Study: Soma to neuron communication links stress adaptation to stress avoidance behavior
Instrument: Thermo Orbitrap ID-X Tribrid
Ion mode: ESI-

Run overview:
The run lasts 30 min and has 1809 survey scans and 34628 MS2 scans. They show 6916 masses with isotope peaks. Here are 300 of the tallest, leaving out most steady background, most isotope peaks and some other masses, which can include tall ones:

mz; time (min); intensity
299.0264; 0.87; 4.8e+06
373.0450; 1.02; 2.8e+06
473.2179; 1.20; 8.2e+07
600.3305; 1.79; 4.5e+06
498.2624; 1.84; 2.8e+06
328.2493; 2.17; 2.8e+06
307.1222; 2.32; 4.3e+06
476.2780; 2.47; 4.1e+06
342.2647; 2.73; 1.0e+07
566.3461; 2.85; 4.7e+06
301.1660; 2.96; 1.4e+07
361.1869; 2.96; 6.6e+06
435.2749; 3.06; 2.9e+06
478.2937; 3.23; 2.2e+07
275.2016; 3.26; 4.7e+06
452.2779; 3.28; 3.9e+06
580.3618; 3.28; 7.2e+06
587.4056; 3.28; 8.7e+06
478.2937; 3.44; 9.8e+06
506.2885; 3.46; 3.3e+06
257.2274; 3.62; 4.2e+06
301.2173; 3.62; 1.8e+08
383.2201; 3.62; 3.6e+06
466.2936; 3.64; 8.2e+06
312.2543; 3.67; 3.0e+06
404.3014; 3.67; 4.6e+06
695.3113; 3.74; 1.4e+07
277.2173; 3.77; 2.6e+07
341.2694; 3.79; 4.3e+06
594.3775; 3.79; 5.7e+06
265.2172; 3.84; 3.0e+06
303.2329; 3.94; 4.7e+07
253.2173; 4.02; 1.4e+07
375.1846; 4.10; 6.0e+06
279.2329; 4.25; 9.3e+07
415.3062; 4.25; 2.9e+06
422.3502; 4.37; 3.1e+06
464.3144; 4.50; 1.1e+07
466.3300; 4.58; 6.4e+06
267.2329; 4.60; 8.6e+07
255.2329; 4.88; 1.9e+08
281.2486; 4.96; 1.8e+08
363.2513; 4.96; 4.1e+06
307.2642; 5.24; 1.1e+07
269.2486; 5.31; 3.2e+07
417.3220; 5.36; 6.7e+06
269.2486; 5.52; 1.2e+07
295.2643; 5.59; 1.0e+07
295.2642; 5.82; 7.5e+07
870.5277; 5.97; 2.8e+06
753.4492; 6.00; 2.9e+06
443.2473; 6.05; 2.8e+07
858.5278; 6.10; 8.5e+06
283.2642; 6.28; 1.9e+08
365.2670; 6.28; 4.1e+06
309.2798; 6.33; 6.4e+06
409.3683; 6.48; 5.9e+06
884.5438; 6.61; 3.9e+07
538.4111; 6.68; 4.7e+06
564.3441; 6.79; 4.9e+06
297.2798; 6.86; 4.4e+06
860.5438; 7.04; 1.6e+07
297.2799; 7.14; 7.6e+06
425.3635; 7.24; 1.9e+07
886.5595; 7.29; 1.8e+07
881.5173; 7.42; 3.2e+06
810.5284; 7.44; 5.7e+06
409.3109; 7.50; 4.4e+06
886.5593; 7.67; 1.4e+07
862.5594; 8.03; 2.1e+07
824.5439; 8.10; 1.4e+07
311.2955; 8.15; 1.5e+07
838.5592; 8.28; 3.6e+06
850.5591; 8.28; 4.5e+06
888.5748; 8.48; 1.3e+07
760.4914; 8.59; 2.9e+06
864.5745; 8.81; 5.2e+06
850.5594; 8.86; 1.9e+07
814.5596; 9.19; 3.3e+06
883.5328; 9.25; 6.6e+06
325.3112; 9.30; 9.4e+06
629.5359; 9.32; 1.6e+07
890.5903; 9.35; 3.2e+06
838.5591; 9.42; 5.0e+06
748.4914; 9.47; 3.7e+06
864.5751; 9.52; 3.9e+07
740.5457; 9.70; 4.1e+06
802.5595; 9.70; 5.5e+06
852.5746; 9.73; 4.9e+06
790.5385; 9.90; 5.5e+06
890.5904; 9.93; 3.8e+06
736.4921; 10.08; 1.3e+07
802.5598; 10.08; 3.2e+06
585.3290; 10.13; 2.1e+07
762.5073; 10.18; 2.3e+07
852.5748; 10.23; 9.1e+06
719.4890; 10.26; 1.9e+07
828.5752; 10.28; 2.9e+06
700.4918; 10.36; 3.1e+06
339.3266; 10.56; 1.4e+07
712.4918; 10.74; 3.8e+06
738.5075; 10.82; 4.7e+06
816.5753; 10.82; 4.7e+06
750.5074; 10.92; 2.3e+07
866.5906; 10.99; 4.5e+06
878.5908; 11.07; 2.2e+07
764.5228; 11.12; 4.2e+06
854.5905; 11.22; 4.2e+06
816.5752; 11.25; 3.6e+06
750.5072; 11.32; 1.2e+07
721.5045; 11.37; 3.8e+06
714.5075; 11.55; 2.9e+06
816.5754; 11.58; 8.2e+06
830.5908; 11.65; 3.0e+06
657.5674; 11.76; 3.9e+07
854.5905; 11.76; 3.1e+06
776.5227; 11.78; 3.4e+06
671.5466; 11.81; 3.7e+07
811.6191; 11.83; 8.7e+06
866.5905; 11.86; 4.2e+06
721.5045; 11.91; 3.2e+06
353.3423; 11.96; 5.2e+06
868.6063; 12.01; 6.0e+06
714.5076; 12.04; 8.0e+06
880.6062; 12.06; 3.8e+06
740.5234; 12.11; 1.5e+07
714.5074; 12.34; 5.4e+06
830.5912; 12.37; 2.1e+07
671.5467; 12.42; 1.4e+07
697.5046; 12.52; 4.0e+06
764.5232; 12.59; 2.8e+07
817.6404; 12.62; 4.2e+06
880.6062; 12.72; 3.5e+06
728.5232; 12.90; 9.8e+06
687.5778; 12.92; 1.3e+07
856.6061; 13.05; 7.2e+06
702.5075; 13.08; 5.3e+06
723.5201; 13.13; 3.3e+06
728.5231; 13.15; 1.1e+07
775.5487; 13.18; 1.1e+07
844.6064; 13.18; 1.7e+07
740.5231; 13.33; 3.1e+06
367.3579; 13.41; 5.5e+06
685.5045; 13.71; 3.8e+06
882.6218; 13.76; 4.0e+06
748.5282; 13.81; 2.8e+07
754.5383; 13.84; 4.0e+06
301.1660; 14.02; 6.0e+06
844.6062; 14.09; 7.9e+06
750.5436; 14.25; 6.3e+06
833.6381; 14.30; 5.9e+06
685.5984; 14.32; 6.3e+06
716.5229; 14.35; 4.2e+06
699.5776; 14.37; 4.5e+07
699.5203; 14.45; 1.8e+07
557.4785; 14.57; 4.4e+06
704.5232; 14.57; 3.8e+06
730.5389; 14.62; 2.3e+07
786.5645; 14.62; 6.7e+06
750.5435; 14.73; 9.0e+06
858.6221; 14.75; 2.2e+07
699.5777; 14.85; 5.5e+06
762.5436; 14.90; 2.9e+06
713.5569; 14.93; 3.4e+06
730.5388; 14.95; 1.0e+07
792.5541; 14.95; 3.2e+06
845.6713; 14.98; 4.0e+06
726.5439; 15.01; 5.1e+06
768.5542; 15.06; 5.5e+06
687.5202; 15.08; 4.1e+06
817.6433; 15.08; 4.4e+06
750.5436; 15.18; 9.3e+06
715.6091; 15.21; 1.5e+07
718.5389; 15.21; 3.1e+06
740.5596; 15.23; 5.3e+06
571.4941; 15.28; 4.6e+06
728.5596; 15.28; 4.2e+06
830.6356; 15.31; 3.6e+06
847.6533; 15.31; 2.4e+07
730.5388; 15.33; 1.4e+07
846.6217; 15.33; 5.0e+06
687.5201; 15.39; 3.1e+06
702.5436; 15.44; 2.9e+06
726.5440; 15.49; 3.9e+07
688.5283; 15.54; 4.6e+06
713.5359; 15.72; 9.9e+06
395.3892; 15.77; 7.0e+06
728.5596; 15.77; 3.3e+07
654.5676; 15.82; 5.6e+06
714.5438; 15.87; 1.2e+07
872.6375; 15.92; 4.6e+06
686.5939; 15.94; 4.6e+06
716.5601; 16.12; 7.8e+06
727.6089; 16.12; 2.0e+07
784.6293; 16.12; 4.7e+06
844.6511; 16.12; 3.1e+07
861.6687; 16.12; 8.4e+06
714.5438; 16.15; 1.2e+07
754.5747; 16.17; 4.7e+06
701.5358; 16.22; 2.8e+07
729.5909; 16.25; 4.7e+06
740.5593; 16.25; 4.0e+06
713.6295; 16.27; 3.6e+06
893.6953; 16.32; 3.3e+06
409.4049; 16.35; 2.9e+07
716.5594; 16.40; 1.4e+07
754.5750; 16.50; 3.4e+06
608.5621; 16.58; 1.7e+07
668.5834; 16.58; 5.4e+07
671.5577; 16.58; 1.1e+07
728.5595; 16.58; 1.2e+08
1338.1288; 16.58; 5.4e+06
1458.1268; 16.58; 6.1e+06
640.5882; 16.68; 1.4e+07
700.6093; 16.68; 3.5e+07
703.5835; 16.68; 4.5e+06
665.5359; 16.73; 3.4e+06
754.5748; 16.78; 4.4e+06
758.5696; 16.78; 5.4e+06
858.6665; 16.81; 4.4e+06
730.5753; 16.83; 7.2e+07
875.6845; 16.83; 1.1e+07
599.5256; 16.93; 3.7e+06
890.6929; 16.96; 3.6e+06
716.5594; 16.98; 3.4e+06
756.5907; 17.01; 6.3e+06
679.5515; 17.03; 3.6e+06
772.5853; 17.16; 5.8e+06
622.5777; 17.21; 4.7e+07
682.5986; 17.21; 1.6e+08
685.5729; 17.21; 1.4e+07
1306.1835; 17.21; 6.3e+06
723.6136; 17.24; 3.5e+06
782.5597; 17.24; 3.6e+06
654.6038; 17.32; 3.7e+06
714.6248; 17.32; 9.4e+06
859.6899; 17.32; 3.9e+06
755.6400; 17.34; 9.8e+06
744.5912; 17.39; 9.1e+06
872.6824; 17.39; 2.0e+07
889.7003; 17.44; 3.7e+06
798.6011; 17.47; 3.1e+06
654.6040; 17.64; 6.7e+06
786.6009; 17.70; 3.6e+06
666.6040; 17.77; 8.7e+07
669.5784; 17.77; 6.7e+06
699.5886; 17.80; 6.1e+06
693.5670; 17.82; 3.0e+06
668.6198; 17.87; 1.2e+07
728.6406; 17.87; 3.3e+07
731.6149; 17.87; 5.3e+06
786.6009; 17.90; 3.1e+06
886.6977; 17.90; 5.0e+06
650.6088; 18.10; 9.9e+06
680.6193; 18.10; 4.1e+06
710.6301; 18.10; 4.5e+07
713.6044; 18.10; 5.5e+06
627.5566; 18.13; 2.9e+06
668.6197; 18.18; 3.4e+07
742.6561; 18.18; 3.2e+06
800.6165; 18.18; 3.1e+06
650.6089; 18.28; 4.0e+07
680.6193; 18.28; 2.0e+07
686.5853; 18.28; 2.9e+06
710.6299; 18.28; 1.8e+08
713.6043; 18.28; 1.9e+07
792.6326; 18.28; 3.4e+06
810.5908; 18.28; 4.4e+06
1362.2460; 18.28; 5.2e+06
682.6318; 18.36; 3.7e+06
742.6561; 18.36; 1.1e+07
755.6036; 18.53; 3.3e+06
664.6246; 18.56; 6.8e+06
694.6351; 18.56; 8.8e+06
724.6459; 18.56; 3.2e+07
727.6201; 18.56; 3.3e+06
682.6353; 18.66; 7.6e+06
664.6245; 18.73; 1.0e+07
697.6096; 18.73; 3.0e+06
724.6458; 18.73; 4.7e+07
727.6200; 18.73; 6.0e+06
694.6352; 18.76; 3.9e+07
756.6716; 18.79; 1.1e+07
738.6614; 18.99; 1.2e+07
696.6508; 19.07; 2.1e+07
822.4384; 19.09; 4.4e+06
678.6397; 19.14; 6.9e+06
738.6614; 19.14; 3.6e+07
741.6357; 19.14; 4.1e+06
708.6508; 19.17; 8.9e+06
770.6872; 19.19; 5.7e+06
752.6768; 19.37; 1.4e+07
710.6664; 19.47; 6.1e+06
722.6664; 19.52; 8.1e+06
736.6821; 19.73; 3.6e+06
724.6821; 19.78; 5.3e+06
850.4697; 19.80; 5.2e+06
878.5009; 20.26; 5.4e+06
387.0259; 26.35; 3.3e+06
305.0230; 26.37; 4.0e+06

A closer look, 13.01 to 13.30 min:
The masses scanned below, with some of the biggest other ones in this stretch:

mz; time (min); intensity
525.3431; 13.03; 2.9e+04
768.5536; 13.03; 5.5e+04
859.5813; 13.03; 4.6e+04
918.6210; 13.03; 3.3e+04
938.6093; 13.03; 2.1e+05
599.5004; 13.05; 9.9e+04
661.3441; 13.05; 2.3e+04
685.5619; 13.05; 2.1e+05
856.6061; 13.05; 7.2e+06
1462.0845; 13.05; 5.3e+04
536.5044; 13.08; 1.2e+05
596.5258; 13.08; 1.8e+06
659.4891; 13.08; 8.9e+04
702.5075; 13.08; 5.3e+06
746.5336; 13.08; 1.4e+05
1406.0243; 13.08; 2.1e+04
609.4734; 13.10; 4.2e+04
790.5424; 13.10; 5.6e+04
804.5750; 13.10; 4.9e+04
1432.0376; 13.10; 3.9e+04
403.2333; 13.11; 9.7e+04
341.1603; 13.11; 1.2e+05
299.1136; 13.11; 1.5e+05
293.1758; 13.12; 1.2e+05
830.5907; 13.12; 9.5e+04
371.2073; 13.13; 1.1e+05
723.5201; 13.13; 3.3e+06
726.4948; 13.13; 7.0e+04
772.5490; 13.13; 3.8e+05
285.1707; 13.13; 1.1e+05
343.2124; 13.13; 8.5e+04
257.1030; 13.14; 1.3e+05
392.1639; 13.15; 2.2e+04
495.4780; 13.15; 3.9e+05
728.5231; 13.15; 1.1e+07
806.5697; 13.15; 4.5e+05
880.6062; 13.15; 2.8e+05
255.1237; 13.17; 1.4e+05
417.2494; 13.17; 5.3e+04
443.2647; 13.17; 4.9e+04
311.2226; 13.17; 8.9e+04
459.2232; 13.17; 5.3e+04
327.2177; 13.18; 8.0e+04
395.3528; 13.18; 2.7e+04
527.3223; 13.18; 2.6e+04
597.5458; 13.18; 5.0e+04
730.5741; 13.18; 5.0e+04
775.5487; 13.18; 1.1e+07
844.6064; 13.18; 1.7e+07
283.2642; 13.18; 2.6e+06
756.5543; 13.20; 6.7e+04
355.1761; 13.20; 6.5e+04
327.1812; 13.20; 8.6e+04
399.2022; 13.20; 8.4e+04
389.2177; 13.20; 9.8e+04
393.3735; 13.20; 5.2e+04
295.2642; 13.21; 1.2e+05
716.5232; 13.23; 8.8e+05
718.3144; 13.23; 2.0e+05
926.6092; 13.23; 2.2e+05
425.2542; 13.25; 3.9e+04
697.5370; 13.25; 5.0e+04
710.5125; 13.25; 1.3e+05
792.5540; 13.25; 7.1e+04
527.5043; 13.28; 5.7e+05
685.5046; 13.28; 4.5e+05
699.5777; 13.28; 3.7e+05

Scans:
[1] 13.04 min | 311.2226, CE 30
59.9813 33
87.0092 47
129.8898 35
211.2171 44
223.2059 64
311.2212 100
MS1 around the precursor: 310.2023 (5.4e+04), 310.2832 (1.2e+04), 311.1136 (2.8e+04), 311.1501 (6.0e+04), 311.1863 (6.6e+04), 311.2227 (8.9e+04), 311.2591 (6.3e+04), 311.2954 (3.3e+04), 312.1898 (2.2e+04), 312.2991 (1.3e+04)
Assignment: Best ion formula, uncertain: C18H31O4-. The spectrum may be mixed.

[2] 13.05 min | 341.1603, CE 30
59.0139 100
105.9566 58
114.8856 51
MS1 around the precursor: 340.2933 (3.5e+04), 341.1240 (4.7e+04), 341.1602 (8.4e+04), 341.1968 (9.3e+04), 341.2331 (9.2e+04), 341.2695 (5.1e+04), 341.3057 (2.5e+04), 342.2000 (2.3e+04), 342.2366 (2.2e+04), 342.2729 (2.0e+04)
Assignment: Best ion formula, uncertain: C17H25O7-. The spectrum may be mixed.

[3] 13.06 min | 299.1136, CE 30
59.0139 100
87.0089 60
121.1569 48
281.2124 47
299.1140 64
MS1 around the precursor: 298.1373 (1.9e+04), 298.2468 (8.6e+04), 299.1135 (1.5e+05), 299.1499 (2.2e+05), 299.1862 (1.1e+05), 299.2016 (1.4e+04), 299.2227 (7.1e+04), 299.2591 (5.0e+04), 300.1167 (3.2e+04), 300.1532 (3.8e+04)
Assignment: Best ion formula, uncertain: C14H19O7-. (p = 0.72) The spectrum may be mixed.
Annotated peaks:
- 299.1140 C14H19O7- (precursor)
- 87.0089 C3H3O3-
- 59.0139 C2H3O2-

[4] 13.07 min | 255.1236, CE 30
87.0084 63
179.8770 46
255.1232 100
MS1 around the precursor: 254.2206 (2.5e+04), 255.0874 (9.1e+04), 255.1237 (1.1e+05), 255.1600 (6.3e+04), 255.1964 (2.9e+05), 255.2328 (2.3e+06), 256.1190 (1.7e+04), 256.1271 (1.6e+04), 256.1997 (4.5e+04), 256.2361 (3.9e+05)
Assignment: The ion is C13H19O5-. A better scan would help confirm this. (p = 0.94) The spectrum may be mixed.
Annotated peaks:
- 255.1232 C13H19O5- (precursor)
- 87.0084 C3H3O3-
Candidates for C13H20O5 [M-H]-, with the chance of each:
- Tricladic acid A, C=C(C(=O)O)C(=CCCCCCC(C)O)C(=O)O 0.04
- Tricladic acid B, C=C(C(=O)O)C(=CCCCCC(O)CC)C(=O)O 0.04
- Tricladic acid C, C=C(C(=O)O)C(=CCCCCCCCO)C(=O)O 0.03
- not listed 0.89

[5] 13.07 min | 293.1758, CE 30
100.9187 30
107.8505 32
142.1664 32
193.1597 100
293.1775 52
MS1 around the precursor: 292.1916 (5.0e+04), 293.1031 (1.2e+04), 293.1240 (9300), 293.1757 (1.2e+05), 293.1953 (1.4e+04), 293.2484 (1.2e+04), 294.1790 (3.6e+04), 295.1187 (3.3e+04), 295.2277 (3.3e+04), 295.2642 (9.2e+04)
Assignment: Ion C17H25O4-, likely [M-H]- of C17H26O4; structure open. (p = 0.71).
Annotated peaks:
- 293.1775 C17H25O4- (precursor)
- 193.1597 C13H21O-

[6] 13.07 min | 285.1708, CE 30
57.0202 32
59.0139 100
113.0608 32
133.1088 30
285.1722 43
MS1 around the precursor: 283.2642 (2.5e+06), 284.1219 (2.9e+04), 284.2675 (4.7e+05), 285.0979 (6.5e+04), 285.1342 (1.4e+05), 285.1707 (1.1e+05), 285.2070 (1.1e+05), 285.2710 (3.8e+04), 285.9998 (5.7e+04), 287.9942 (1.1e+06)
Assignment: The ion is C15H25O5-. A better scan would help confirm this. (p = 0.96) The spectrum may be mixed.
Annotated peaks:
- 285.1722 C15H25O5- (precursor)
- 113.0608 C6H9O2-
- 59.0139 C2H3O2-

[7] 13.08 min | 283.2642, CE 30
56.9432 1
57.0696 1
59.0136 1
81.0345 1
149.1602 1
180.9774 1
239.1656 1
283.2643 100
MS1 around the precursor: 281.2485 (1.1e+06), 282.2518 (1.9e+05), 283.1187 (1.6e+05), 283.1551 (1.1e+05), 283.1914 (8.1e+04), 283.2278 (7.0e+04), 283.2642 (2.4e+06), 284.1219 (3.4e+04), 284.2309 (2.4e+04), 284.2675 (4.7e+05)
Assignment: Best ion formula, uncertain: C18H35O2-. Possibly formed in the source.

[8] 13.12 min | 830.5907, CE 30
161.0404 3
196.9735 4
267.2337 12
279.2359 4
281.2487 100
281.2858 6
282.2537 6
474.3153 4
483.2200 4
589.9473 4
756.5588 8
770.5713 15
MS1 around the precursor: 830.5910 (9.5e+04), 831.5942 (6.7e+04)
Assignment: Ion C45H85NO10P-, likely [M+HCOO]- of C44H84NO8P; structure open. (p = 0.92).
Annotated peaks:
- 770.5713 C43H81NO8P- (C2H4O2 lost)
- 281.2858 C19H37O-
- 281.2487 C18H33O2-
- 267.2337 C17H31O2-

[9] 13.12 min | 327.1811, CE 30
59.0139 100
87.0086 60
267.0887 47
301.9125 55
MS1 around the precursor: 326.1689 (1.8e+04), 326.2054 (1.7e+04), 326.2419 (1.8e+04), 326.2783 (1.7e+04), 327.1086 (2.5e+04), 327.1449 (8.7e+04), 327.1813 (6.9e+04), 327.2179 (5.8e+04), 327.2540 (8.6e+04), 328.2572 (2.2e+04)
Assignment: The ion is C17H27O6-. (p = 0.98).
Annotated peaks:
- 87.0086 C3H3O3-
- 59.0139 C2H3O2-

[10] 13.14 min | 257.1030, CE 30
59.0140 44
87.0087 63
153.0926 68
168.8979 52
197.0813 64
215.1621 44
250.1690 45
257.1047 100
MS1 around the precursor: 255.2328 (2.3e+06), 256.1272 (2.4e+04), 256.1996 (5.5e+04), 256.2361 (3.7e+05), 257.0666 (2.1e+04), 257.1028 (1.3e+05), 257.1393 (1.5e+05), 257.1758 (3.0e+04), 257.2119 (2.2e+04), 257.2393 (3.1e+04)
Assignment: The ion is C12H17O6-. (p = 0.94).
Annotated peaks:
- 257.1047 C12H17O6- (precursor)
- 197.0813 C10H13O4- (C2H4O2 lost)
- 153.0926 C9H13O2-
- 87.0087 C3H3O3-
- 59.0140 C2H3O2-

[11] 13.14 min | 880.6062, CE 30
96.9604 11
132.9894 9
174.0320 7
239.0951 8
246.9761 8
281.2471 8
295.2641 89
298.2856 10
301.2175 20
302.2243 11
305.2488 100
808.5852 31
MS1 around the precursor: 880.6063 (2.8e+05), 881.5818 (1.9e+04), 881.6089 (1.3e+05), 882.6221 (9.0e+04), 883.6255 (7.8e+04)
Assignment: Ion C49H87NO10P-, likely [M+HCOO]- of C48H86NO8P; structure open. (p = 0.91).
Annotated peaks:
- 808.5852 C46H83NO8P- (C3H4O2 lost)
- 305.2488 C20H33O2-
- 302.2243 C20H30O2-•
- 301.2175 C20H29O2-
- 295.2641 C19H35O2-
- 174.0320 C6H9NO3P-

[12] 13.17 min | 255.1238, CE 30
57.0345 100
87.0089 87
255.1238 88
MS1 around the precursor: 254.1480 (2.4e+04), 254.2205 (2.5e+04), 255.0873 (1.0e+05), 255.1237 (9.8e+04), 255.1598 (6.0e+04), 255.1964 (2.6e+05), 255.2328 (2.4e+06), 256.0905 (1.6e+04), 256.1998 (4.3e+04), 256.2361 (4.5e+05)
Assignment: The ion is C13H19O5-. (p = 0.95).
Annotated peaks:
- 255.1238 C13H19O5- (precursor)
- 87.0089 C3H3O3-
- 57.0345 C3H5O-

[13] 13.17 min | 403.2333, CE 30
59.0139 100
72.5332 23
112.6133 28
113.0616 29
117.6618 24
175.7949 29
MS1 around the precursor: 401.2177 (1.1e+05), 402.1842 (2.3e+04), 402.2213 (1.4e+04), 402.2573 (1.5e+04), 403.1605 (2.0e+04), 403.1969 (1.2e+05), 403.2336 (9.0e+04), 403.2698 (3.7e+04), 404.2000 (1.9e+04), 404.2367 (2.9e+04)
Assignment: The ion is C20H35O8-. A better scan would help confirm this. (p = 0.96) The spectrum may be mixed.
Annotated peaks:
- 113.0616 C6H9O2-
- 59.0139 C2H3O2-

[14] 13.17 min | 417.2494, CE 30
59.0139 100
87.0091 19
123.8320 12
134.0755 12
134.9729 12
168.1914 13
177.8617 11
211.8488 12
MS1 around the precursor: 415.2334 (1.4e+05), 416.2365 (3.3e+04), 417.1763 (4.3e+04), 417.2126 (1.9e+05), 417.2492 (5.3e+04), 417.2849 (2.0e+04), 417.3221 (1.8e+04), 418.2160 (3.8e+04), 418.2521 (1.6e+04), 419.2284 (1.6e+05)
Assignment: The ion is C21H37O8-. A better scan would help confirm this. (p = 0.95) The spectrum may be mixed.
Annotated peaks:
- 87.0091 C3H3O3-
- 59.0139 C2H3O2-

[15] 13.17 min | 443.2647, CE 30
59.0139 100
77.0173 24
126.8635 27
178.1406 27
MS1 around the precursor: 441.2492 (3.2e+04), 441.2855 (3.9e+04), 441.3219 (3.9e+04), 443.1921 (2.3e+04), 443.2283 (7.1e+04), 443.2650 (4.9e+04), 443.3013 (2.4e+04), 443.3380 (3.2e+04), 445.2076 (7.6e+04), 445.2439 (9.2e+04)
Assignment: Best ion formula, uncertain: C23H39O8-. (p = 0.72) The spectrum may be mixed.
Annotated peaks:
- 59.0139 C2H3O2-

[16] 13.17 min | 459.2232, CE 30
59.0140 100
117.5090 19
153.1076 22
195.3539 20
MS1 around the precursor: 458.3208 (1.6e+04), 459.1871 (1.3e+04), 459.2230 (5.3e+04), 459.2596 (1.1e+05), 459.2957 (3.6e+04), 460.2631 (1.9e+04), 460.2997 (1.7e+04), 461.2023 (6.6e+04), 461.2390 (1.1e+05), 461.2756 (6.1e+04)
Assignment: Best ion formula, uncertain: C22H35O10-. A better scan would help confirm this. (p = 0.82) The spectrum may be mixed.
Annotated peaks:
- 59.0140 C2H3O2-

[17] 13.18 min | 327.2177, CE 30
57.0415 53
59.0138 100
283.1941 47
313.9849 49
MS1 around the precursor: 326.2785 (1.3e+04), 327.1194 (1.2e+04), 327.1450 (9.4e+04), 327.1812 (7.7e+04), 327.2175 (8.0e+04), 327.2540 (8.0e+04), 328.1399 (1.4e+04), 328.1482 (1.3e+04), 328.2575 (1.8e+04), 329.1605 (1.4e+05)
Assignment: Best ion formula, uncertain: C18H31O5-. The spectrum may be mixed.

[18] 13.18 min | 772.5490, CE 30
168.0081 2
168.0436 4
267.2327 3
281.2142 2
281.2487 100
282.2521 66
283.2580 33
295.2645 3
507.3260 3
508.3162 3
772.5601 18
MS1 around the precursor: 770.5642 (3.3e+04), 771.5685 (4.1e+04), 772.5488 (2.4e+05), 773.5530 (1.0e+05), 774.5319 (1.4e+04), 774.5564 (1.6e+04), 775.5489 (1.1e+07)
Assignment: Best ion formula, uncertain: C42H79NO9P-. (p = 0.56).
Annotated peaks:
- 281.2487 C18H33O2-

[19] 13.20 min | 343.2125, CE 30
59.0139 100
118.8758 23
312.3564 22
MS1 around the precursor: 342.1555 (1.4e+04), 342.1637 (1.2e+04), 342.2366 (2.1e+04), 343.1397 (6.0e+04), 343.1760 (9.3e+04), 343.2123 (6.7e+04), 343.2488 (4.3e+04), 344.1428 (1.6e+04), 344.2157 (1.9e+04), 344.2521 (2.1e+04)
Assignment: The ion is C18H31O6-. (p = 0.90).
Annotated peaks:
- 59.0139 C2H3O2-

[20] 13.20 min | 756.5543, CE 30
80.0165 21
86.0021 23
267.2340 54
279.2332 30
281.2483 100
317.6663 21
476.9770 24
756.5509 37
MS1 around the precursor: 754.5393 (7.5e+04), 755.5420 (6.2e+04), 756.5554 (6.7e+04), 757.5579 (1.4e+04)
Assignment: Ion C42H79NO8P-, likely [M-H]- of C42H80NO8P; structure open. (p = 0.94). Likely class: Glycerophospholipids.
Annotated peaks:
- 756.5509 C42H79NO8P- (precursor)
- 281.2483 C18H33O2-
- 279.2332 C18H31O2-
- 267.2340 C17H31O2-

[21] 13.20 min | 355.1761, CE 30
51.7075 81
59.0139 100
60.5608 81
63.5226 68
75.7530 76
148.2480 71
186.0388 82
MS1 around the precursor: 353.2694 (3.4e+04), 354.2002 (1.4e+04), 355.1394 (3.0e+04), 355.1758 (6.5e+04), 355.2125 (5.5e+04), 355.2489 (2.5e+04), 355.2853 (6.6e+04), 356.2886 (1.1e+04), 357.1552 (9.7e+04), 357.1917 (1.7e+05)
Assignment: Best ion formula, uncertain: C18H27O7-. A better scan would help confirm this. Much of the strong signal is not assigned to this ion. The spectrum may be mixed.

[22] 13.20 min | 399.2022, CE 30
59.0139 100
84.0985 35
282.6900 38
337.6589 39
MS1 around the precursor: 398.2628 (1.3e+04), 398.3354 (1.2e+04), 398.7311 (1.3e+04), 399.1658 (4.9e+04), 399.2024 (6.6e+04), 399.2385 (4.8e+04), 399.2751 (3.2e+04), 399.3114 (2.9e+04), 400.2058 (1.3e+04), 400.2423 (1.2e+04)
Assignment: Best ion formula, uncertain: C20H31O8-. Much of the strong signal is not assigned to this ion. The spectrum may be mixed.

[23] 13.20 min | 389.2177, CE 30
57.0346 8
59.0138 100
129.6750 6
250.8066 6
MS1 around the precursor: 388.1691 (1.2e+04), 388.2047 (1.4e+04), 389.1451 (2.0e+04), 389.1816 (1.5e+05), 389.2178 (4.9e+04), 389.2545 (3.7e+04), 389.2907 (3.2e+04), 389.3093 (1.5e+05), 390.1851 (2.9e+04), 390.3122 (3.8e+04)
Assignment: The ion is C19H33O8-. (p = 0.97) The spectrum may be mixed.
Annotated peaks:
- 59.0138 C2H3O2-
- 57.0346 C3H5O-

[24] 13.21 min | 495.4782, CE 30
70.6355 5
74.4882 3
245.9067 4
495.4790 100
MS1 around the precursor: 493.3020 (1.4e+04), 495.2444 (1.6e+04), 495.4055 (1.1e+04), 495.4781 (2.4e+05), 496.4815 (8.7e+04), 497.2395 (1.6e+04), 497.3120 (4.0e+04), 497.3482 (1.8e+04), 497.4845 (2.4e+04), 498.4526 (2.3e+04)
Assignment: Best ion formula, uncertain: C32H63O3-. A better scan would help confirm this.

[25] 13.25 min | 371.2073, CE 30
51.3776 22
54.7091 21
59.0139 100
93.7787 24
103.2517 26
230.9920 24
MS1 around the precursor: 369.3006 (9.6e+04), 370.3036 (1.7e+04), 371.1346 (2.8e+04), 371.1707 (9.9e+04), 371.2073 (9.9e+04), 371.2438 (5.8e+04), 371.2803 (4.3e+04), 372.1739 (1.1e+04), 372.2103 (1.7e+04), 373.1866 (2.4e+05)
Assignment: The ion is C19H31O7-. A better scan would help confirm this. Much of the strong signal is not assigned to this ion. The spectrum may be mixed.

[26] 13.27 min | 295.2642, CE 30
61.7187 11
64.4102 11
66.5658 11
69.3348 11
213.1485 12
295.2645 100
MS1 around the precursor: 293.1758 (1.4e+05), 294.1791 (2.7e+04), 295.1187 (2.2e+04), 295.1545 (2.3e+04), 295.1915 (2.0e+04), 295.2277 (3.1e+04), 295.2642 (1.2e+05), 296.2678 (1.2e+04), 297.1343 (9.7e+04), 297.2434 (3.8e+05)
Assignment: The ion is C19H35O2-. A better scan would help confirm this.

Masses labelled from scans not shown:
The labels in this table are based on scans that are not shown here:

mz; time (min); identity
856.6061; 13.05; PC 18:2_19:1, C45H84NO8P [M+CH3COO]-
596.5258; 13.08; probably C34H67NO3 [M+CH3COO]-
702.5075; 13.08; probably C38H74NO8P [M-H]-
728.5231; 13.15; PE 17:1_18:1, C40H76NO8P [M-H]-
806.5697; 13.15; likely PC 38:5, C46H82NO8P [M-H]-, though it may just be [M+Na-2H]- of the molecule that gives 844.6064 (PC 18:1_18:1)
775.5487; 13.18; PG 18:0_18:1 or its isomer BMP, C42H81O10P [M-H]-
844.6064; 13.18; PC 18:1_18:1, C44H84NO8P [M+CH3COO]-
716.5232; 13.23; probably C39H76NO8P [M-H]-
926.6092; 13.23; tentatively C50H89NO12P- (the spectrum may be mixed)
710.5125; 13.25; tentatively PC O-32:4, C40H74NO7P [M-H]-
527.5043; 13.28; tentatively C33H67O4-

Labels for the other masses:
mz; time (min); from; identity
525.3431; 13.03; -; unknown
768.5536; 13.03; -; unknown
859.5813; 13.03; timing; probably [M+NO3]- of the molecule that gives 856.6061 (PC 18:2_19:1)
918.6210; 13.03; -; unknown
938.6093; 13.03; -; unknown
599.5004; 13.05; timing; probably [M+NO3]- of the molecule that gives 596.5258 (C34H67NO3)
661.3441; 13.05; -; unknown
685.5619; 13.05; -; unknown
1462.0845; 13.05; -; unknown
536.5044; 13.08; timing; probably [M-H]- of the molecule that gives 596.5258 (C34H67NO3)
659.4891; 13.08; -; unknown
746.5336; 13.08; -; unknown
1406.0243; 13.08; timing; probably [2M-H]- of the molecule that gives 702.5075 (C38H74NO8P)
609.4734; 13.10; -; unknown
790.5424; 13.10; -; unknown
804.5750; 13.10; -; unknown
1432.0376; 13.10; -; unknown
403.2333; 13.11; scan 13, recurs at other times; probably C20H35O8- (the spectrum may be mixed) (perhaps background, or a peak's tail)
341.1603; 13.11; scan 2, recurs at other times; tentatively C17H25O7- (the spectrum may be mixed) (perhaps background, or a peak's tail)
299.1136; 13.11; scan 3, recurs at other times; tentatively C14H19O7- (the spectrum may be mixed) (perhaps background, or a peak's tail)
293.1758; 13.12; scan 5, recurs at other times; probably C17H26O4 [M-H]- (perhaps background, or a peak's tail)
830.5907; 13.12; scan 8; probably C44H84NO8P [M+HCOO]-
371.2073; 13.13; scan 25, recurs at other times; probably C19H31O7- (the spectrum may be mixed) (perhaps background, or a peak's tail)
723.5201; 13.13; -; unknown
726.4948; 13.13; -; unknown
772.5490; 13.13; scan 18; tentatively C42H79NO9P-
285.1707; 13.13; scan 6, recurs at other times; probably C15H25O5- (the spectrum may be mixed) (perhaps background, or a peak's tail)
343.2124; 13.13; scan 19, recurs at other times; C18H31O6- (perhaps background, or a peak's tail)
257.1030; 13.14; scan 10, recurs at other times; C12H17O6- (perhaps background, or a peak's tail)
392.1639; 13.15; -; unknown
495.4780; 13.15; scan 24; tentatively C32H63O3-
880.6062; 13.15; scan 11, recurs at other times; probably C48H86NO8P [M+HCOO]- (perhaps background, or a peak's tail)
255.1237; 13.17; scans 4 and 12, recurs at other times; probably C13H19O5- (the spectrum may be mixed) (perhaps background, or a peak's tail)
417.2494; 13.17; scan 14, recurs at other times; probably C21H37O8- (the spectrum may be mixed) (perhaps background, or a peak's tail)
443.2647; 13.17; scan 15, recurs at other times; tentatively C23H39O8- (the spectrum may be mixed) (perhaps background, or a peak's tail)
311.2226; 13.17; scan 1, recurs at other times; tentatively C18H31O4- (the spectrum may be mixed) (perhaps background, or a peak's tail)
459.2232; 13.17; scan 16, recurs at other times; tentatively C22H35O10- (the spectrum may be mixed) (perhaps background, or a peak's tail)
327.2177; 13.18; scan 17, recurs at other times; tentatively C18H31O5- (the spectrum may be mixed) (perhaps background, or a peak's tail)
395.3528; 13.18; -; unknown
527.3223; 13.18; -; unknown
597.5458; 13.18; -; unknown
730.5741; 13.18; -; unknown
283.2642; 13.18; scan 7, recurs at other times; tentatively C18H35O2- (perhaps background, or a peak's tail)
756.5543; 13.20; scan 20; probably C42H80NO8P [M-H]-
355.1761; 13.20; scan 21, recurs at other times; tentatively C18H27O7- (the spectrum may be mixed) (perhaps background, or a peak's tail)
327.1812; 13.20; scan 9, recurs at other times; C17H27O6- (perhaps background, or a peak's tail)
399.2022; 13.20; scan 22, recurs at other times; tentatively C20H31O8- (the spectrum may be mixed) (perhaps background, or a peak's tail)
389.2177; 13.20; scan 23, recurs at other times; C19H33O8- (the spectrum may be mixed) (perhaps background, or a peak's tail)
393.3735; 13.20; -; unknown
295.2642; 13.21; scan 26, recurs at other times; probably C19H35O2- (perhaps background, or a peak's tail)
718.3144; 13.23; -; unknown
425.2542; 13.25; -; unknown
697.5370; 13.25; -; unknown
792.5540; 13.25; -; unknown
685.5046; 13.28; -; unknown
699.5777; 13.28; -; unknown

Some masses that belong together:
- At 13.05 min, 2 masses probably come from one molecule, PC 18:2_19:1 (C45H84NO8P): 856.6061 [M+CH3COO]- and 859.5813 [M+NO3]-.
- At 13.08 min, 2 masses probably come from one molecule, C38H74NO8P: 702.5075 [M-H]- and 1406.0243 [2M-H]-.
- At 13.08 min, 3 masses probably come from one molecule, C34H67NO3: 596.5258 [M+CH3COO]-, 536.5044 [M-H]- and 599.5004 [M+NO3]-.